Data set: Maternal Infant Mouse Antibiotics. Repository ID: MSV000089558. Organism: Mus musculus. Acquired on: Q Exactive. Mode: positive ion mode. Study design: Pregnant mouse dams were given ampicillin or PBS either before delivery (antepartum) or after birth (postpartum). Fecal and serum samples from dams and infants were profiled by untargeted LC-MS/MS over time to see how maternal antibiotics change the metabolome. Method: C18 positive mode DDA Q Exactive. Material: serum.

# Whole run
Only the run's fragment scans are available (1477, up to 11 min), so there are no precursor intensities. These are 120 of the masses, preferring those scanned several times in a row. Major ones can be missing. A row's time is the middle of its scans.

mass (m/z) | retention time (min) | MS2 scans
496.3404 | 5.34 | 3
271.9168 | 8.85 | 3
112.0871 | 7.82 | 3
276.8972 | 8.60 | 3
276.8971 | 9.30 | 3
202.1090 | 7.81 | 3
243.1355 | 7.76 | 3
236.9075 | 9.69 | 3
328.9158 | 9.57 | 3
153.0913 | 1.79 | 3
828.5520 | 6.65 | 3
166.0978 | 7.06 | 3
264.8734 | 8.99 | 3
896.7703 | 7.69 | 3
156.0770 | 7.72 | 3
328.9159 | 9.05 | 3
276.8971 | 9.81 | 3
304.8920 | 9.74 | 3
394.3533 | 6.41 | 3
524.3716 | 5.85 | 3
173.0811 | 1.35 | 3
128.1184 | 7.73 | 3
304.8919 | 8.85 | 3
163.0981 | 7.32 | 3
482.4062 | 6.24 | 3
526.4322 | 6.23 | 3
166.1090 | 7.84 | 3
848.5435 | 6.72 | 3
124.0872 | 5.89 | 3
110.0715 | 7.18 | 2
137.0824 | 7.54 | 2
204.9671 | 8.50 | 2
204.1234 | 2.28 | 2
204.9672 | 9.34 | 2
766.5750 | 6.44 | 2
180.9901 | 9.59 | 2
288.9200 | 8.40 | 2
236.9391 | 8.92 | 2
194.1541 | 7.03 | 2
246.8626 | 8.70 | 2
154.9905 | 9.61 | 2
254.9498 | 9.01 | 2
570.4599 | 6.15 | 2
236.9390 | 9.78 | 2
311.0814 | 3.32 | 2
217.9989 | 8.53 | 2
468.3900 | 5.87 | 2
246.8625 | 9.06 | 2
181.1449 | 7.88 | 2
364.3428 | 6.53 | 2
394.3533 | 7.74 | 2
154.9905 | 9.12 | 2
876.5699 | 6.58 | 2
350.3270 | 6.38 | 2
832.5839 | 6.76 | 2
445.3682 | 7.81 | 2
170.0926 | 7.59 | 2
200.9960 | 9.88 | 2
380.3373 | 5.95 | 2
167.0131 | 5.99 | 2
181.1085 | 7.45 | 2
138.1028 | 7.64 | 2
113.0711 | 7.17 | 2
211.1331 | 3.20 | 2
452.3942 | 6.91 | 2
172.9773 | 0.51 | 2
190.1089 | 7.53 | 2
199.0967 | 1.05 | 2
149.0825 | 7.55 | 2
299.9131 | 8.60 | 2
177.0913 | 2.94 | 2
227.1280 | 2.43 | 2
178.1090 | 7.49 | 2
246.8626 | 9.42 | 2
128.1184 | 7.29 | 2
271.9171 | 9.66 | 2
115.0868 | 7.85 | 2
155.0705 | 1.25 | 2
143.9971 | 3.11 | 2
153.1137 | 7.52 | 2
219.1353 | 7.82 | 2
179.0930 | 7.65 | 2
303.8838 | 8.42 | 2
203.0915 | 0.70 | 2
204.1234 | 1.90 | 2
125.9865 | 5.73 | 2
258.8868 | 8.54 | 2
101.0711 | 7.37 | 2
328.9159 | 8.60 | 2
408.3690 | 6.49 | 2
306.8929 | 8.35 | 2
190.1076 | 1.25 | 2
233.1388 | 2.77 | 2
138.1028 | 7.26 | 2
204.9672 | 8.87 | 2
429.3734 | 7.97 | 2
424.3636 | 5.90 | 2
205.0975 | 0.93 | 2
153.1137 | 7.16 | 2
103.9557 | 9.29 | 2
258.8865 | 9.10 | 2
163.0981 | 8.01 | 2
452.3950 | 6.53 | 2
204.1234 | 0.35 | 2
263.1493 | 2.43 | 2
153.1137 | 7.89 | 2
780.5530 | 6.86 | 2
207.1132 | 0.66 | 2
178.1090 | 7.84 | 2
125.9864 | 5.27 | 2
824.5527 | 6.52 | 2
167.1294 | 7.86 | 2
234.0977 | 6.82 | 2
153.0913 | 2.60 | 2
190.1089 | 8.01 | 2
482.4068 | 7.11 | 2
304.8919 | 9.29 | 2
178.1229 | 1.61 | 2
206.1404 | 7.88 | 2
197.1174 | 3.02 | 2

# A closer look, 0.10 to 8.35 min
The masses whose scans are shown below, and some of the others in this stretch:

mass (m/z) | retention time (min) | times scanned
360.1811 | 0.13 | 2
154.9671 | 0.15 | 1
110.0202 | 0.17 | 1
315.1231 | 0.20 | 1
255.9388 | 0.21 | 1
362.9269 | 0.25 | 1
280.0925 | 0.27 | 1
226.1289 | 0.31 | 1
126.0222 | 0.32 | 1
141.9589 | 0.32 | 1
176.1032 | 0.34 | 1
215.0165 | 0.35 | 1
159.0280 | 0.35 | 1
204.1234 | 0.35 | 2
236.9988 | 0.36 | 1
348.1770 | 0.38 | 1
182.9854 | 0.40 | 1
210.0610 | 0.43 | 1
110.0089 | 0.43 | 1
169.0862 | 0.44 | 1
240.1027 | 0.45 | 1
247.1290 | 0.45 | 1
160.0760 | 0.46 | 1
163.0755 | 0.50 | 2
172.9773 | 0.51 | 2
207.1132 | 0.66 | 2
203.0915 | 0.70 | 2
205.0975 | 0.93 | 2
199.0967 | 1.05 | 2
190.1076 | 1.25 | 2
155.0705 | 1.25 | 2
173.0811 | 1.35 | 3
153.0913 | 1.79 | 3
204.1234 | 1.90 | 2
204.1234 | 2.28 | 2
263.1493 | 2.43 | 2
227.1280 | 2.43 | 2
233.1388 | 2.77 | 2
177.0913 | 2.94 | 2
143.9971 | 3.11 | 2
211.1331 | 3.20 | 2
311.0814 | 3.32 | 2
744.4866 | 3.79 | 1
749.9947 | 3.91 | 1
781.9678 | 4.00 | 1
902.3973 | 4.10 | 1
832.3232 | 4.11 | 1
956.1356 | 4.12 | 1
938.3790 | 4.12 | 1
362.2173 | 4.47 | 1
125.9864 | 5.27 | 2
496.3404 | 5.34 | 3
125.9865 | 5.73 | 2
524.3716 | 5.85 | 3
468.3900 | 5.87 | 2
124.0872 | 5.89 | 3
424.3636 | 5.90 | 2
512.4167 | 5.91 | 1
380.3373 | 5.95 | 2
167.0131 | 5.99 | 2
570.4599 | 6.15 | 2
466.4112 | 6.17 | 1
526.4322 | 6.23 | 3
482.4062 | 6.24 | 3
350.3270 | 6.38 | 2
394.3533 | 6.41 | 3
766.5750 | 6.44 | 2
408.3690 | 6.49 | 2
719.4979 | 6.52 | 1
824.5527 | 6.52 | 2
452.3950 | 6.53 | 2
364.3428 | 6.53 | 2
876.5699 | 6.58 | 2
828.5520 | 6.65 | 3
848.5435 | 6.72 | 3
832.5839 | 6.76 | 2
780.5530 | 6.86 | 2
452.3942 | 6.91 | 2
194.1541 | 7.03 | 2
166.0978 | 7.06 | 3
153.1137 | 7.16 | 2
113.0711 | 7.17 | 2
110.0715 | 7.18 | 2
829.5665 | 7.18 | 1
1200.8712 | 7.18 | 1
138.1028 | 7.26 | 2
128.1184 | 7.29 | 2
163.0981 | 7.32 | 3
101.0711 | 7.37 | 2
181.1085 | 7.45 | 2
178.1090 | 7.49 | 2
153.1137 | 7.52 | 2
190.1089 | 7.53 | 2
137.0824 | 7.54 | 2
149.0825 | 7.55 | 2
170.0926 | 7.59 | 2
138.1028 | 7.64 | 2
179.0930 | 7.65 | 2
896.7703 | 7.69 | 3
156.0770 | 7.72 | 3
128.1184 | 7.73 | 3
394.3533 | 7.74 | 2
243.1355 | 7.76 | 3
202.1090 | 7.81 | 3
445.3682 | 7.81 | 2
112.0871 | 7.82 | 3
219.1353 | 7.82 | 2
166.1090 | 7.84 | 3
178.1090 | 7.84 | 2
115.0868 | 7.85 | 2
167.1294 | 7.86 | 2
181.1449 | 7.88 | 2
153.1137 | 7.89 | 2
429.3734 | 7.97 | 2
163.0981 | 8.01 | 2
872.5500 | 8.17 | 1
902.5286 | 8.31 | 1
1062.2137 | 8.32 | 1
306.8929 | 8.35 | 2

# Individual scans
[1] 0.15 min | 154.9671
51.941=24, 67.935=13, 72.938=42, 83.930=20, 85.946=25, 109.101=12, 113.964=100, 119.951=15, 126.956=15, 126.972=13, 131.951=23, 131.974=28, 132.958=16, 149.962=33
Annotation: Reads as inorganic or metal-containing ion.

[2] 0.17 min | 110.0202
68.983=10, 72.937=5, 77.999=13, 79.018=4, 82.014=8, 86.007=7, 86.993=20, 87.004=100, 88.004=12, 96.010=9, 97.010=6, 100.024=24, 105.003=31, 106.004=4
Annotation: Reads as inorganic or metal-containing ion.

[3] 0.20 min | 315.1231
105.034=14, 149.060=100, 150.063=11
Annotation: [M+H]+ of C18H18O5, probably Diethylene glycol dibenzoate, O=C(OCCOCCOC(=O)c1ccccc1)c1ccccc1.
Structure candidates for C18H18O5 [M+H]+, most likely first: Diethylene glycol dibenzoate, O=C(OCCOCCOC(=O)c1ccccc1)c1ccccc1, p=0.84; none of these, p=0.16
Peak formulas, by exact mass: 149.060 C9H9O2+ (piece *CCOC(=O)c1ccccc1); 105.034 C7H5O+ benzoyl

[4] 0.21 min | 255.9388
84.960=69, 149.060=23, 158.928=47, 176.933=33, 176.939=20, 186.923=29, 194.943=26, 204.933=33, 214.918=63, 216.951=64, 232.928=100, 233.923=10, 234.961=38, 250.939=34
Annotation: Reads as inorganic or metal-containing ion.

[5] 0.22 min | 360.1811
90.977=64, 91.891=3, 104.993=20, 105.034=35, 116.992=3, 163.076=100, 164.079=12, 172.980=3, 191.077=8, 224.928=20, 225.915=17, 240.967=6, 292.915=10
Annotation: [M+NH4]+ of C20H22O5; a weak lead is Di(propylene glycol) dibenzoate, CC(COCC(C)OC(=O)c1ccccc1)OC(=O)c1ccccc1 or something close to it.
Structure candidates for C20H22O5 [M+NH4]+, most likely first: Di(propylene glycol) dibenzoate, CC(COCC(C)OC(=O)c1ccccc1)OC(=O)c1ccccc1, p=0.25; 2-(2-benzoyloxypropoxy)propyl benzoate, CC(COC(=O)c1ccccc1)OCC(C)OC(=O)c1ccccc1, p=0.13; 3-(3-benzoyloxypropoxy)propyl benzoate, O=C(OCCCOCCCOC(=O)c1ccccc1)c1ccccc1, p=0.13; 2-(1-benzoyloxypropan-2-yloxy)propyl benzoate, CC(COC(=O)c1ccccc1)OC(C)COC(=O)c1ccccc1, p=0.07; none of these, p=0.42
Peak formulas, by exact mass: 163.076 C10H11O2+ (C10H15NO3 lost); 105.034 C7H5O+

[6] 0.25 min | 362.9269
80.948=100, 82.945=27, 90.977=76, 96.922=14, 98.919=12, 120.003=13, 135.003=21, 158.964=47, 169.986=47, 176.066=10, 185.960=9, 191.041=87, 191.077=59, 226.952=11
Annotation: Reads as salt cluster ion. This scan alone may not settle the call.

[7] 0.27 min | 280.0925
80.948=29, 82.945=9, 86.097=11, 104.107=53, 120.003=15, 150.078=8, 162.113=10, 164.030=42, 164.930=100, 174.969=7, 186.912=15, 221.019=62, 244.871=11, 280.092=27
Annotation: The ion is C8H20NNaO6P+.

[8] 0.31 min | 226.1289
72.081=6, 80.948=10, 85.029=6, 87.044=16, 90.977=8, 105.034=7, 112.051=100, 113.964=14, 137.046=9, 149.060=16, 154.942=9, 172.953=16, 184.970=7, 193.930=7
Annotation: The ion is C8H20NO6+. This scan alone may not settle the call.

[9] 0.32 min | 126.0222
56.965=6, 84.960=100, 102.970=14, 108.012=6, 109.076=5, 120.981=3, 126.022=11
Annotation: The ion is C2H8NO3S+. Some main peaks are unassigned, so the spectrum may be mixed.

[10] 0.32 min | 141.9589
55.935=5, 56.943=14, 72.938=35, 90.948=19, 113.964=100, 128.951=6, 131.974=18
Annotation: Reads as inorganic or metal-containing ion.

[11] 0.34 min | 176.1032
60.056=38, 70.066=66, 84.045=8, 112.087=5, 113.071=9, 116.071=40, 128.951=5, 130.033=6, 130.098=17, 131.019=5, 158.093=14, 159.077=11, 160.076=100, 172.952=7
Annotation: [M+H]+ of C6H13N3O3; best candidate, uncertain: Citrulline, NC(=O)NCCCC(N)C(=O)O.
Structure candidates for C6H13N3O3 [M+H]+, most likely first: Citrulline, NC(=O)NCCCC(N)C(=O)O, p=0.57; none of these, p=0.43
Peak formulas, by exact mass: 159.077 C6H11N2O3+ (NH3 lost); 158.093 C6H12N3O2+ (H2O lost); 130.098 C5H12N3O+ (CH2O2 lost); 116.071 C5H10NO2+ (CH4N2O lost); 113.071 C5H9N2O+ (CH5NO2 lost); 112.087 C5H10N3+ (CH2O2 + H2O lost); 84.045 C4H6NO+ (C2H8N2O2 lost); 70.066 C4H8N+ (C2H6N2O3 lost)

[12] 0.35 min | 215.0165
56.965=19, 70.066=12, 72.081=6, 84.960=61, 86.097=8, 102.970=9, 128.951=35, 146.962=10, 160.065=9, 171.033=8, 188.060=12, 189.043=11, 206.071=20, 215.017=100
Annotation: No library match. Formula: undetermined.

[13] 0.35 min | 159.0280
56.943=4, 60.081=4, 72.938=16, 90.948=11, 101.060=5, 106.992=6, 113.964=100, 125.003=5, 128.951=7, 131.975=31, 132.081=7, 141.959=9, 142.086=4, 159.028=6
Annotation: Reads as inorganic or metal-containing ion.

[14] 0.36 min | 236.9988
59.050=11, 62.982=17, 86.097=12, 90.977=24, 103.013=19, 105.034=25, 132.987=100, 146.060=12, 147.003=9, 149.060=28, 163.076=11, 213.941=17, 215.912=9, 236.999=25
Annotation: Reads as inorganic or metal-containing ion. This scan alone may not settle the call.

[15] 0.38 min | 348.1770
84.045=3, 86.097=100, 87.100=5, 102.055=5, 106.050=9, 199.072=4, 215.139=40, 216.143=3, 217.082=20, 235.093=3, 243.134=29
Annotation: [M+H]+ of C14H25N3O7; a weak lead is Ile-Glu-Ser, CCC(C)C(N)C(=O)NC(CCC(=O)O)C(=O)NC(CO)C(=O)O or something close to it.
Peak formulas, by exact mass: 243.134 C11H19N2O4+ (C3H7NO3 lost); 217.082 C8H13N2O5+ (C6H13NO2 lost); 215.139 C10H19N2O3+ (C4H7NO4 lost); 199.072 C8H11N2O4+ (C6H15NO3 lost); 106.050 C3H8NO3+; 102.055 C4H8NO2+; 86.097 C5H12N+

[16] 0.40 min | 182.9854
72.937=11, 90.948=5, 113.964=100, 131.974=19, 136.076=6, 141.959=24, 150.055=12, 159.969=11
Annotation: Reads as inorganic or metal-containing ion.

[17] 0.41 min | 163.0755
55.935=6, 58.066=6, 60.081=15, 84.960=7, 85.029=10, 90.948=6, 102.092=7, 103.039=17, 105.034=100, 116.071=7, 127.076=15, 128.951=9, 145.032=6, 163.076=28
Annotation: [M+H]+ of C10H10O2, probably Benzoylacetone, CC(=O)CC(=O)c1ccccc1.
Structure candidates for C10H10O2 [M+H]+, most likely first: Benzoylacetone, CC(=O)CC(=O)c1ccccc1, p=0.74; none of these, p=0.26
Peak formulas, by exact mass: 163.076 C10H11O2+ precursor; 105.034 C7H5O+ benzoyl; 85.029 C4H5O2+ (piece *C(=O)CC(C)=O)

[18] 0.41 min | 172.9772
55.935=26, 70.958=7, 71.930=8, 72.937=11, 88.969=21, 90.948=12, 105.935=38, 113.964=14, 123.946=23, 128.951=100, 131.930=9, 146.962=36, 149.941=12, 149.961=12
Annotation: Reads as inorganic or metal-containing ion.

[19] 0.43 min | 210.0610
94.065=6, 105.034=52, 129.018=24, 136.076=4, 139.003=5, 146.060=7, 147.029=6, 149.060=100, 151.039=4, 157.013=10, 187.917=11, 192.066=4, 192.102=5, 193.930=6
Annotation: [M+NH4]+ of C6H8O7; best candidate, uncertain: Citric acid, O=C(O)CC(O)(CC(=O)O)C(=O)O. Some main peaks are unassigned, so the spectrum may be mixed.

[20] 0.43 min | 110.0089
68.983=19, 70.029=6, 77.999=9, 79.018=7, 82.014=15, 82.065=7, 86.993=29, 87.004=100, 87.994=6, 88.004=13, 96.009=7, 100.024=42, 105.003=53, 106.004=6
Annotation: Likely magnesium adduct ion: MgC3H4NO2+.

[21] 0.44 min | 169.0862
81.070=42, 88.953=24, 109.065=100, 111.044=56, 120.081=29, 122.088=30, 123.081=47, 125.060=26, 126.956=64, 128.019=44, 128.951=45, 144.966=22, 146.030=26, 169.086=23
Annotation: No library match. Formula: undetermined. Mass differences fit CH2O2 to 123.081, C2H4O2 to 109.065. Fragments with one fitting formula: 125.060 C7H9O2+, 123.081 C8H11O+, 120.081 C8H10N+, 111.044 C6H7O2+, 109.065 C7H9O+, 81.070 C6H9+. Commonly read as 120.081 (phenylalanine immonium), though other structures fit.

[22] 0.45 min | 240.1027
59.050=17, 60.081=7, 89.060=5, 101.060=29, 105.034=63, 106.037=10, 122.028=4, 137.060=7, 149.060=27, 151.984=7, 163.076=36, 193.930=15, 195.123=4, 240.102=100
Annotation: Ion formula probably C15H14NO2+. This scan alone may not settle the call.
Peak formulas, by exact mass: 240.102 C15H14NO2+ precursor; 163.076 C10H11O2+ (C5H3N lost); 149.060 C9H9O2+ (C6H5N lost); 137.060 C8H9O2+ (C7H5N lost); 105.034 C7H5O+ (C8H9NO lost); 101.060 C5H9O2+ (C10H5N lost); 59.050 C3H7O+ (C12H7NO lost)

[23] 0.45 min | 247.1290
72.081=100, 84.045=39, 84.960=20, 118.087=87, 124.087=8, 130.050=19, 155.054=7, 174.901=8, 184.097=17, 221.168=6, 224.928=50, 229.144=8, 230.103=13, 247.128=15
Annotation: [M+H]+ of C10H18N2O5; best candidate, uncertain: gamma-glutamylvaline, CC(C)C(NC(=O)CCC(N)C(=O)O)C(=O)O.
Structure candidates for C10H18N2O5 [M+H]+, most likely first: gamma-glutamylvaline, CC(C)C(NC(=O)CCC(N)C(=O)O)C(=O)O, p=0.67; 2-amino-5-[[(1S)-1-carboxybutyl]amino]-5-oxopentanoic acid, CCCC(NC(=O)CCC(N)C(=O)O)C(=O)O, p=0.04; none of these, p=0.29
Peak formulas, by exact mass: 247.128 C10H19N2O5+ precursor; 230.103 C10H16NO5+ (NH3 lost); 184.097 C9H14NO3+ (CH5NO2 lost); 130.050 C5H8NO3+ (C5H11NO2 lost); 118.087 C5H12NO2+ (C5H7NO3 lost); 84.045 C4H6NO+ (C6H13NO4 lost); 72.081 C4H10N+ (C6H9NO5 lost)

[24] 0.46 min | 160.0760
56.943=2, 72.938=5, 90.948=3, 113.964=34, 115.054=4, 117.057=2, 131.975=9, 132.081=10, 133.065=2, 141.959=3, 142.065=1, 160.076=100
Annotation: The ion is C10H10NO+.

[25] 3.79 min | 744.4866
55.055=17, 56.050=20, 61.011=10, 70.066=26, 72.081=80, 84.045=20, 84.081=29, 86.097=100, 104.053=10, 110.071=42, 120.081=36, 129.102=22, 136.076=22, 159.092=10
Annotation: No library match. Formula: undetermined. Fragments with one fitting formula: 159.092 C10H11N2+, 136.076 C8H10NO+, 129.102 C6H13N2O+, 120.081 C8H10N+, 110.071 C5H8N3+, 86.097 C5H12N+, 84.081 C5H10N+, 84.045 C4H6NO+, 72.081 C4H10N+, 70.066 C4H8N+, 56.050 C3H6N+, 55.055 C4H7+. Commonly read as 136.076 (tyrosine immonium), 120.081 (phenylalanine immonium), 110.071 (histidine immonium), though other structures fit.

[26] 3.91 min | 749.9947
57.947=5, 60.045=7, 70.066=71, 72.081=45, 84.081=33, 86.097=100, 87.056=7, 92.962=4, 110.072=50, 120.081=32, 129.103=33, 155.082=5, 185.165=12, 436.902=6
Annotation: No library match. Formula: undetermined. Fragments with one fitting formula: 155.082 C7H11N2O2+, 129.103 C6H13N2O+, 120.081 C8H10N+, 110.072 C5H8N3+, 87.056 C3H7N2O+, 86.097 C5H12N+, 84.081 C5H10N+, 72.081 C4H10N+, 70.066 C4H8N+, 60.045 C2H6NO+. Commonly read as 120.081 (phenylalanine immonium), 110.072 (histidine immonium), 86.097 (leucine or isoleucine immonium), though other structures fit.

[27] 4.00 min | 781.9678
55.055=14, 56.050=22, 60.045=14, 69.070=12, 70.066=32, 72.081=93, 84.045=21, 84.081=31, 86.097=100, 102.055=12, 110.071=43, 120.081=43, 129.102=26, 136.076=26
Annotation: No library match. Formula: undetermined. Fragments with one fitting formula: 136.076 C8H10NO+, 129.102 C6H13N2O+, 120.081 C8H10N+, 110.071 C5H8N3+, 102.055 C4H8NO2+, 86.097 C5H12N+, 84.081 C5H10N+, 84.045 C4H6NO+, 72.081 C4H10N+, 70.066 C4H8N+, 69.070 C5H9+, 60.045 C2H6NO+, 56.050 C3H6N+, 55.055 C4H7+. Commonly read as 136.076 (tyrosine immonium), 120.081 (phenylalanine immonium), 110.071 (histidine immonium), though other structures fit.

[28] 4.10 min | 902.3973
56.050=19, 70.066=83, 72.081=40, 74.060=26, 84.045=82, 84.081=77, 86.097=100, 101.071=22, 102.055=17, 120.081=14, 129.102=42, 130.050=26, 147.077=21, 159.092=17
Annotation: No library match. Formula: undetermined. Fragments with one fitting formula: 159.092 C10H11N2+, 147.077 C5H11N2O3+, 130.050 C5H8NO3+, 129.102 C6H13N2O+, 120.081 C8H10N+, 102.055 C4H8NO2+, 101.071 C4H9N2O+, 86.097 C5H12N+, 84.081 C5H10N+, 84.045 C4H6NO+, 74.060 C3H8NO+, 72.081 C4H10N+, 70.066 C4H8N+, 56.050 C3H6N+. Commonly read as 159.092 (tryptophan immonium), 86.097 (leucine or isoleucine immonium), 84.081 (lysine or pipecolate immonium), though other structures fit.

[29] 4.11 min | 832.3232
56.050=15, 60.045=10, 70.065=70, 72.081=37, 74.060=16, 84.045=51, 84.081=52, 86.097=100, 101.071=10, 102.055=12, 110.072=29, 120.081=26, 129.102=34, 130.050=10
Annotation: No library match. Formula: undetermined. Fragments with one fitting formula: 130.050 C5H8NO3+, 129.102 C6H13N2O+, 120.081 C8H10N+, 110.072 C5H8N3+, 102.055 C4H8NO2+, 101.071 C4H9N2O+, 86.097 C5H12N+, 84.081 C5H10N+, 84.045 C4H6NO+, 74.060 C3H8NO+, 72.081 C4H10N+, 70.065 C4H8N+, 60.045 C2H6NO+, 56.050 C3H6N+. Commonly read as 120.081 (phenylalanine immonium), 110.072 (histidine immonium), 86.097 (leucine or isoleucine immonium), though other structures fit.

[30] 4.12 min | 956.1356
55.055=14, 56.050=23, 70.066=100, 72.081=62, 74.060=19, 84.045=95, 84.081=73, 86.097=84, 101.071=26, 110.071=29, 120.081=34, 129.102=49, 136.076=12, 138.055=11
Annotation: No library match. Formula: undetermined. Fragments with one fitting formula: 138.055 C7H8NO2+, 136.076 C8H10NO+, 129.102 C6H13N2O+, 120.081 C8H10N+, 110.071 C5H8N3+, 101.071 C4H9N2O+, 86.097 C5H12N+, 84.081 C5H10N+, 84.045 C4H6NO+, 74.060 C3H8NO+, 72.081 C4H10N+, 70.066 C4H8N+, 56.050 C3H6N+, 55.055 C4H7+. Commonly read as 120.081 (phenylalanine immonium), 110.071 (histidine immonium), 86.097 (leucine or isoleucine immonium), though other structures fit.

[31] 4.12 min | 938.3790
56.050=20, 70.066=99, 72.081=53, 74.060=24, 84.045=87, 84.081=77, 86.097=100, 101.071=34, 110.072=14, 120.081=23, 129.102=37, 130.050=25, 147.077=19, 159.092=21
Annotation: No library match. Formula: undetermined. Fragments with one fitting formula: 159.092 C10H11N2+, 147.077 C5H11N2O3+, 130.050 C5H8NO3+, 129.102 C6H13N2O+, 120.081 C8H10N+, 110.072 C5H8N3+, 101.071 C4H9N2O+, 86.097 C5H12N+, 84.081 C5H10N+, 84.045 C4H6NO+, 74.060 C3H8NO+, 72.081 C4H10N+, 70.066 C4H8N+, 56.050 C3H6N+. Commonly read as 159.092 (tryptophan immonium), 120.081 (phenylalanine immonium), 86.097 (leucine or isoleucine immonium), though other structures fit.

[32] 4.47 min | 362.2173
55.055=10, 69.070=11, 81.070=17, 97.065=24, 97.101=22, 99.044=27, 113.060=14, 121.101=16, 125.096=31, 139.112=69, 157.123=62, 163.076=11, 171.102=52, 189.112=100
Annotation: Ion C17H32NO7+, likely [M+NH4]+ of C17H28O7; structure open.
Peak formulas, by exact mass: 189.112 C9H17O4+ (C8H15NO3 lost); 171.102 C9H15O3+ (C8H17NO4 lost); 163.076 C10H11O2+; 157.123 C9H17O2+; 139.112 C9H15O+; 125.096 C8H13O+; 121.101 C9H13+; 113.060 C6H9O2+; 99.044 C5H7O2+; 97.101 C7H13+; 97.065 C6H9O+; 81.070 C6H9+; 69.070 C5H9+; 55.055 C4H7+

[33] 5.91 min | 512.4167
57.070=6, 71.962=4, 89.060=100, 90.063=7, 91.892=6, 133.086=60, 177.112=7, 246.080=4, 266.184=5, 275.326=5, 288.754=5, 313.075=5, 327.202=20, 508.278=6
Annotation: Ion C26H58NO8+, likely [M+NH4]+ of C26H54O8; structure open. This scan alone may not settle the call.
Structure candidates for C26H54O8 [M+NH4]+, most likely first: Dodecylheptaglycol, CCCCCCCCCCCCOCCOCCOCCOCCOCCOCCOCCO, p=0.34; none of these, p=0.66
Peak formulas, by exact mass: 327.202 C14H31O8+ (C12H27N lost); 177.112 C8H17O4+; 133.086 C6H13O3+; 89.060 C4H9O2+; 57.070 C4H9+

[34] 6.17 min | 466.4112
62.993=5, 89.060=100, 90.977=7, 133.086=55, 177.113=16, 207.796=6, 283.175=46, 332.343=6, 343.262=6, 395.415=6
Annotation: Ion C25H56NO6+, likely [M+NH4]+ of C25H52O6; structure open. This scan alone may not settle the call.
Structure candidates for C25H52O6 [M+NH4]+, most likely first: CCCCCCCCCCCCCCCOCCOCCOCCOCCOCCO, p=0.24; CCCCCCCCCCCCCC(C)OCCOCCOCCOCCOCCO (in silico), p=0.05; none of these, p=0.71

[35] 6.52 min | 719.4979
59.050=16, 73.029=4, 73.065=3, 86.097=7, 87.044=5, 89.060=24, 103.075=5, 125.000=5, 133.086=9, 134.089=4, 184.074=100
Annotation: Ion formula probably C37H72N2O9P+. This ion alone may not settle the call.
Peak formulas, by exact mass: 184.074 C5H15NO4P+; 125.000 C2H6O4P+; 103.075 C5H11O2+; 87.044 C4H7O2+; 86.097 C5H12N+; 59.050 C3H7O+

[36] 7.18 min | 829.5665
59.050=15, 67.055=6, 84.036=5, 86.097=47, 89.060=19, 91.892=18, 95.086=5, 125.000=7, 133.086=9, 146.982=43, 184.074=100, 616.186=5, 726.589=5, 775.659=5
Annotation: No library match. Formula: undetermined. Fragments with one fitting formula: 133.086 C6H13O3+, 89.060 C4H9O2+, 86.097 C5H12N+, 67.055 C5H7+, 59.050 C3H7O+. Commonly read as 89.060 (polyethylene glycol unit), though other structures fit.

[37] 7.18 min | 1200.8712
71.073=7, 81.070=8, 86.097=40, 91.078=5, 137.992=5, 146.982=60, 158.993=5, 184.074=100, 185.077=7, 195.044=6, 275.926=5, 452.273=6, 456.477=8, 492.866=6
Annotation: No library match. Formula: undetermined. Fragments with one fitting formula: 86.097 C5H12N+, 81.070 C6H9+.

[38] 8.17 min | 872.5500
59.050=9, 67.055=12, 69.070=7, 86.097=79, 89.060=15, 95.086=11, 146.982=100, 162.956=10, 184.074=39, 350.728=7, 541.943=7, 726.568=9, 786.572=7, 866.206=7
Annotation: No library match. Formula: undetermined. Fragments with one fitting formula: 95.086 C7H11+, 89.060 C4H9O2+, 86.097 C5H12N+, 69.070 C5H9+, 67.055 C5H7+, 59.050 C3H7O+. Commonly read as 89.060 (polyethylene glycol unit), though other structures fit.

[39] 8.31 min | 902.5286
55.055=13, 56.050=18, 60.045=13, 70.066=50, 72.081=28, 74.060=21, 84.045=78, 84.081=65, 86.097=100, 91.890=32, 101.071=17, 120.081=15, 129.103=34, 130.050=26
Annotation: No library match. Formula: undetermined. Fragments with one fitting formula: 130.050 C5H8NO3+, 129.103 C6H13N2O+, 120.081 C8H10N+, 101.071 C4H9N2O+, 86.097 C5H12N+, 84.081 C5H10N+, 84.045 C4H6NO+, 74.060 C3H8NO+, 72.081 C4H10N+, 70.066 C4H8N+, 60.045 C2H6NO+, 56.050 C3H6N+, 55.055 C4H7+. Commonly read as 86.097 (leucine or isoleucine immonium), 84.081 (lysine or pipecolate immonium), 84.045 (glutamate or glutamine fragment), though other structures fit.

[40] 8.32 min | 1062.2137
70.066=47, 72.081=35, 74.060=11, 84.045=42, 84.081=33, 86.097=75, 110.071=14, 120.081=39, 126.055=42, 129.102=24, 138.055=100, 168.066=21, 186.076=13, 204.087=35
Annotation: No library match. Formula: undetermined. Fragments with one fitting formula: 168.066 C8H10NO3+, 138.055 C7H8NO2+, 129.102 C6H13N2O+, 126.055 C6H8NO2+, 120.081 C8H10N+, 110.071 C5H8N3+, 86.097 C5H12N+, 84.081 C5H10N+, 84.045 C4H6NO+, 74.060 C3H8NO+, 72.081 C4H10N+, 70.066 C4H8N+. Commonly read as 120.081 (phenylalanine immonium), 86.097 (leucine or isoleucine immonium), 84.081 (lysine or pipecolate immonium), though other structures fit.

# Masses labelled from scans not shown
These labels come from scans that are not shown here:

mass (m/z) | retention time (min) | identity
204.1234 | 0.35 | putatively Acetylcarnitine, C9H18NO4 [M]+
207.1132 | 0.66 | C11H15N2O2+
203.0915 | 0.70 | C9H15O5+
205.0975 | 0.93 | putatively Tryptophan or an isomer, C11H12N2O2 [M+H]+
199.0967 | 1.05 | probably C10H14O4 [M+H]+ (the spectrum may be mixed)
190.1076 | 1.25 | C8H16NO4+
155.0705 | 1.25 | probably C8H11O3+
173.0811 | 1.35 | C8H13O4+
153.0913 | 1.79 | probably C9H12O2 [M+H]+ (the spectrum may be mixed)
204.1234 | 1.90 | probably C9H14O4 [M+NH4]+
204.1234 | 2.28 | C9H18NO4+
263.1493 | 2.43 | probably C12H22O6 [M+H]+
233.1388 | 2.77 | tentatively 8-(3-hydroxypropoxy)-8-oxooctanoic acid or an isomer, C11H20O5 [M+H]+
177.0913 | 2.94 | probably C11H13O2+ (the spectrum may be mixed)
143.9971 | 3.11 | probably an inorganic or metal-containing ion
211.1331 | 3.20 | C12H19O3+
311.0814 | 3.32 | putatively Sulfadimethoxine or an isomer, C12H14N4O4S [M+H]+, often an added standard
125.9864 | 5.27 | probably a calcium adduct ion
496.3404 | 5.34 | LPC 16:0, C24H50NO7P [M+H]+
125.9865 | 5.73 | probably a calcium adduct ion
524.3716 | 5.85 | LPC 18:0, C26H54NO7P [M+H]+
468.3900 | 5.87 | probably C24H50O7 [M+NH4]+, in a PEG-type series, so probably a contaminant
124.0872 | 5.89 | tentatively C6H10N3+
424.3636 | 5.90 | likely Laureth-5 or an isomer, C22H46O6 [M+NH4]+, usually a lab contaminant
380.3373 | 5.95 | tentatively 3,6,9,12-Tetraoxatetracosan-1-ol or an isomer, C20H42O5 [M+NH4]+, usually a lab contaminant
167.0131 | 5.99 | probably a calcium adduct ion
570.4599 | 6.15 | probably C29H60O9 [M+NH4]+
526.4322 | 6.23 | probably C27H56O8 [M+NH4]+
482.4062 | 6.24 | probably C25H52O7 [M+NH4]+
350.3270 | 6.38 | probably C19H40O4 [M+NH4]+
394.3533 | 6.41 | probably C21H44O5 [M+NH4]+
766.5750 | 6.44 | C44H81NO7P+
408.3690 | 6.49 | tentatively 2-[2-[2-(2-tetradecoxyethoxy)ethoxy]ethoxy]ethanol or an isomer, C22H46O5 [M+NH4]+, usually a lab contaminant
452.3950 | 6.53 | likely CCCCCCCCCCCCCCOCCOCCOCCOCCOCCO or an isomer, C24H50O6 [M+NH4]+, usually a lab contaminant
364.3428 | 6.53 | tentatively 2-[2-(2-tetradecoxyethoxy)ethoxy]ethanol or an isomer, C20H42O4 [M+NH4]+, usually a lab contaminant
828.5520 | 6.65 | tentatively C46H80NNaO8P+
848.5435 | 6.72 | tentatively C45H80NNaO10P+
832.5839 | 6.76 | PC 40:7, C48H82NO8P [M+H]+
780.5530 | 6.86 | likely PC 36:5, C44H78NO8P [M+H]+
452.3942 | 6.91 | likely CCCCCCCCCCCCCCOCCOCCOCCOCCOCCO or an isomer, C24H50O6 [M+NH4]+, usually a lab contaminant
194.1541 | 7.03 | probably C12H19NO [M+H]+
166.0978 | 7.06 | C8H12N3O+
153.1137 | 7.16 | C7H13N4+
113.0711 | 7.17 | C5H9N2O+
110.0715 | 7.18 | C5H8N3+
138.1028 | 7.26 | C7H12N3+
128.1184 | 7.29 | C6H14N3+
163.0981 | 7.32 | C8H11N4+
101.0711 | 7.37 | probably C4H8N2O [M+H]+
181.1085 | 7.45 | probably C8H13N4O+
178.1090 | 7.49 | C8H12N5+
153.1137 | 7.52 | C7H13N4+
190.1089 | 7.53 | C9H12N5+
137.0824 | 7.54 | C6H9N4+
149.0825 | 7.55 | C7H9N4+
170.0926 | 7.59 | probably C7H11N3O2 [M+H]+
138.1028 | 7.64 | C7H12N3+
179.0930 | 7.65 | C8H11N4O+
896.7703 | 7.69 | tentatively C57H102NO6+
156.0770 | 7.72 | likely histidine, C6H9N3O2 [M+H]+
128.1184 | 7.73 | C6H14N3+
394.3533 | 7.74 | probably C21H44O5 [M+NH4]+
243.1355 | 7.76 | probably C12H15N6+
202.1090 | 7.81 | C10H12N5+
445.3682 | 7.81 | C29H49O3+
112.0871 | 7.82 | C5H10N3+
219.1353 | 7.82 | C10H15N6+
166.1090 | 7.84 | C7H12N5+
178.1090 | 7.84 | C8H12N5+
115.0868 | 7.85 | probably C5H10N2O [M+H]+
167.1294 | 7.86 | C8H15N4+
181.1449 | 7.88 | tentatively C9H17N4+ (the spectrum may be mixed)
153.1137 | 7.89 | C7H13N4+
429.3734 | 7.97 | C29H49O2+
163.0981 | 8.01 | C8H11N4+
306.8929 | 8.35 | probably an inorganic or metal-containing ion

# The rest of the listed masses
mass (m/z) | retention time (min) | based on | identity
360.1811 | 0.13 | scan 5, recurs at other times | tentatively Di(propylene glycol) dibenzoate or an isomer, C20H22O5 [M+NH4]+, usually a lab contaminant (perhaps background, or a peak's tail)
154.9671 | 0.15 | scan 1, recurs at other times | probably an inorganic or metal-containing ion (perhaps background, or a peak's tail)
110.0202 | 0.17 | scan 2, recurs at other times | probably an inorganic or metal-containing ion (perhaps background, or a peak's tail)
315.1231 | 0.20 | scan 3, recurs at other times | likely Diethylene glycol dibenzoate, C18H18O5 [M+H]+, usually a lab contaminant (perhaps background, or a peak's tail)
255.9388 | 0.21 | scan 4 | probably an inorganic or metal-containing ion
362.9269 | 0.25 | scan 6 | probably a salt cluster ion
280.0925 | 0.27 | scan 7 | probably C8H20NNaO6P+
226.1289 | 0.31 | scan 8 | probably C8H20NO6+
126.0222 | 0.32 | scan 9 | probably C2H8NO3S+ (the spectrum may be mixed)
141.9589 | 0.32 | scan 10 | probably an inorganic or metal-containing ion
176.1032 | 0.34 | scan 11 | tentatively Citrulline, C6H13N3O3 [M+H]+
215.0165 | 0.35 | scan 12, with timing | probably [M+Na]+ of the molecule that gives 210.0610 (tentatively Citric acid)
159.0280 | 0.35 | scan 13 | probably an inorganic or metal-containing ion
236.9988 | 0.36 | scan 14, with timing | probably [M+2Na-H]+ of the molecule that gives 210.0610 (tentatively Citric acid)
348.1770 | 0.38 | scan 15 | tentatively Ile-Glu-Ser or an isomer, C14H25N3O7 [M+H]+
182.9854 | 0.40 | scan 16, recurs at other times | probably an inorganic or metal-containing ion (perhaps background, or a peak's tail)
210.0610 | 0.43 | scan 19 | tentatively Citric acid, C6H8O7 [M+NH4]+ (the spectrum may be mixed)
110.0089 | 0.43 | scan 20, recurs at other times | probably a magnesium adduct ion (perhaps background, or a peak's tail)
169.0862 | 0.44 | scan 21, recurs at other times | unlabelled (perhaps background, or a peak's tail)
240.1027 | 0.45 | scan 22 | tentatively C15H14NO2+
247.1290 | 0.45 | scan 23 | tentatively gamma-glutamylvaline, C10H18N2O5 [M+H]+
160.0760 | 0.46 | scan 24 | probably C10H10NO+
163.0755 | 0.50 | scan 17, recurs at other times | likely Benzoylacetone, C10H10O2 [M+H]+ (perhaps background, or a peak's tail)
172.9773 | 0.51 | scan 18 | probably an inorganic or metal-containing ion
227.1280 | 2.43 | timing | probably [M+H-2H2O]+ of the molecule that gives 263.1493 (C12H22O6)
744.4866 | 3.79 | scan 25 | unlabelled
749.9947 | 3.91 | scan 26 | unlabelled
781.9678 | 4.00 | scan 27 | unlabelled
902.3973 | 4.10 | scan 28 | unlabelled
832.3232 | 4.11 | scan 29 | unlabelled
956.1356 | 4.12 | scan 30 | unlabelled
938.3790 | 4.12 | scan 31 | unlabelled
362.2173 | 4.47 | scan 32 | probably C17H28O7 [M+NH4]+
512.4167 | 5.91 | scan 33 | probably C26H54O8 [M+NH4]+, in a PEG-type series, so probably a contaminant
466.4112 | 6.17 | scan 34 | probably C25H52O6 [M+NH4]+
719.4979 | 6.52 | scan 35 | tentatively C37H72N2O9P+
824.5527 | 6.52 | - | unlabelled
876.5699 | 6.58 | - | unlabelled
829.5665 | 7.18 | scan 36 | unlabelled
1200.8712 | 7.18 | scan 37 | unlabelled
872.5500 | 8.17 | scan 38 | unlabelled
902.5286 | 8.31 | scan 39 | unlabelled
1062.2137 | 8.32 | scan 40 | unlabelled

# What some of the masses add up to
- At 0.43 min, 3 masses probably come from one molecule, tentatively Citric acid (C6H8O7): 210.0610 [M+NH4]+, 215.0165 [M+Na]+ and 236.9988 [M+2Na-H]+.
- At 2.43 min, 2 masses probably come from one molecule, C12H22O6: 263.1493 [M+H]+ and 227.1280 [M+H-2H2O]+.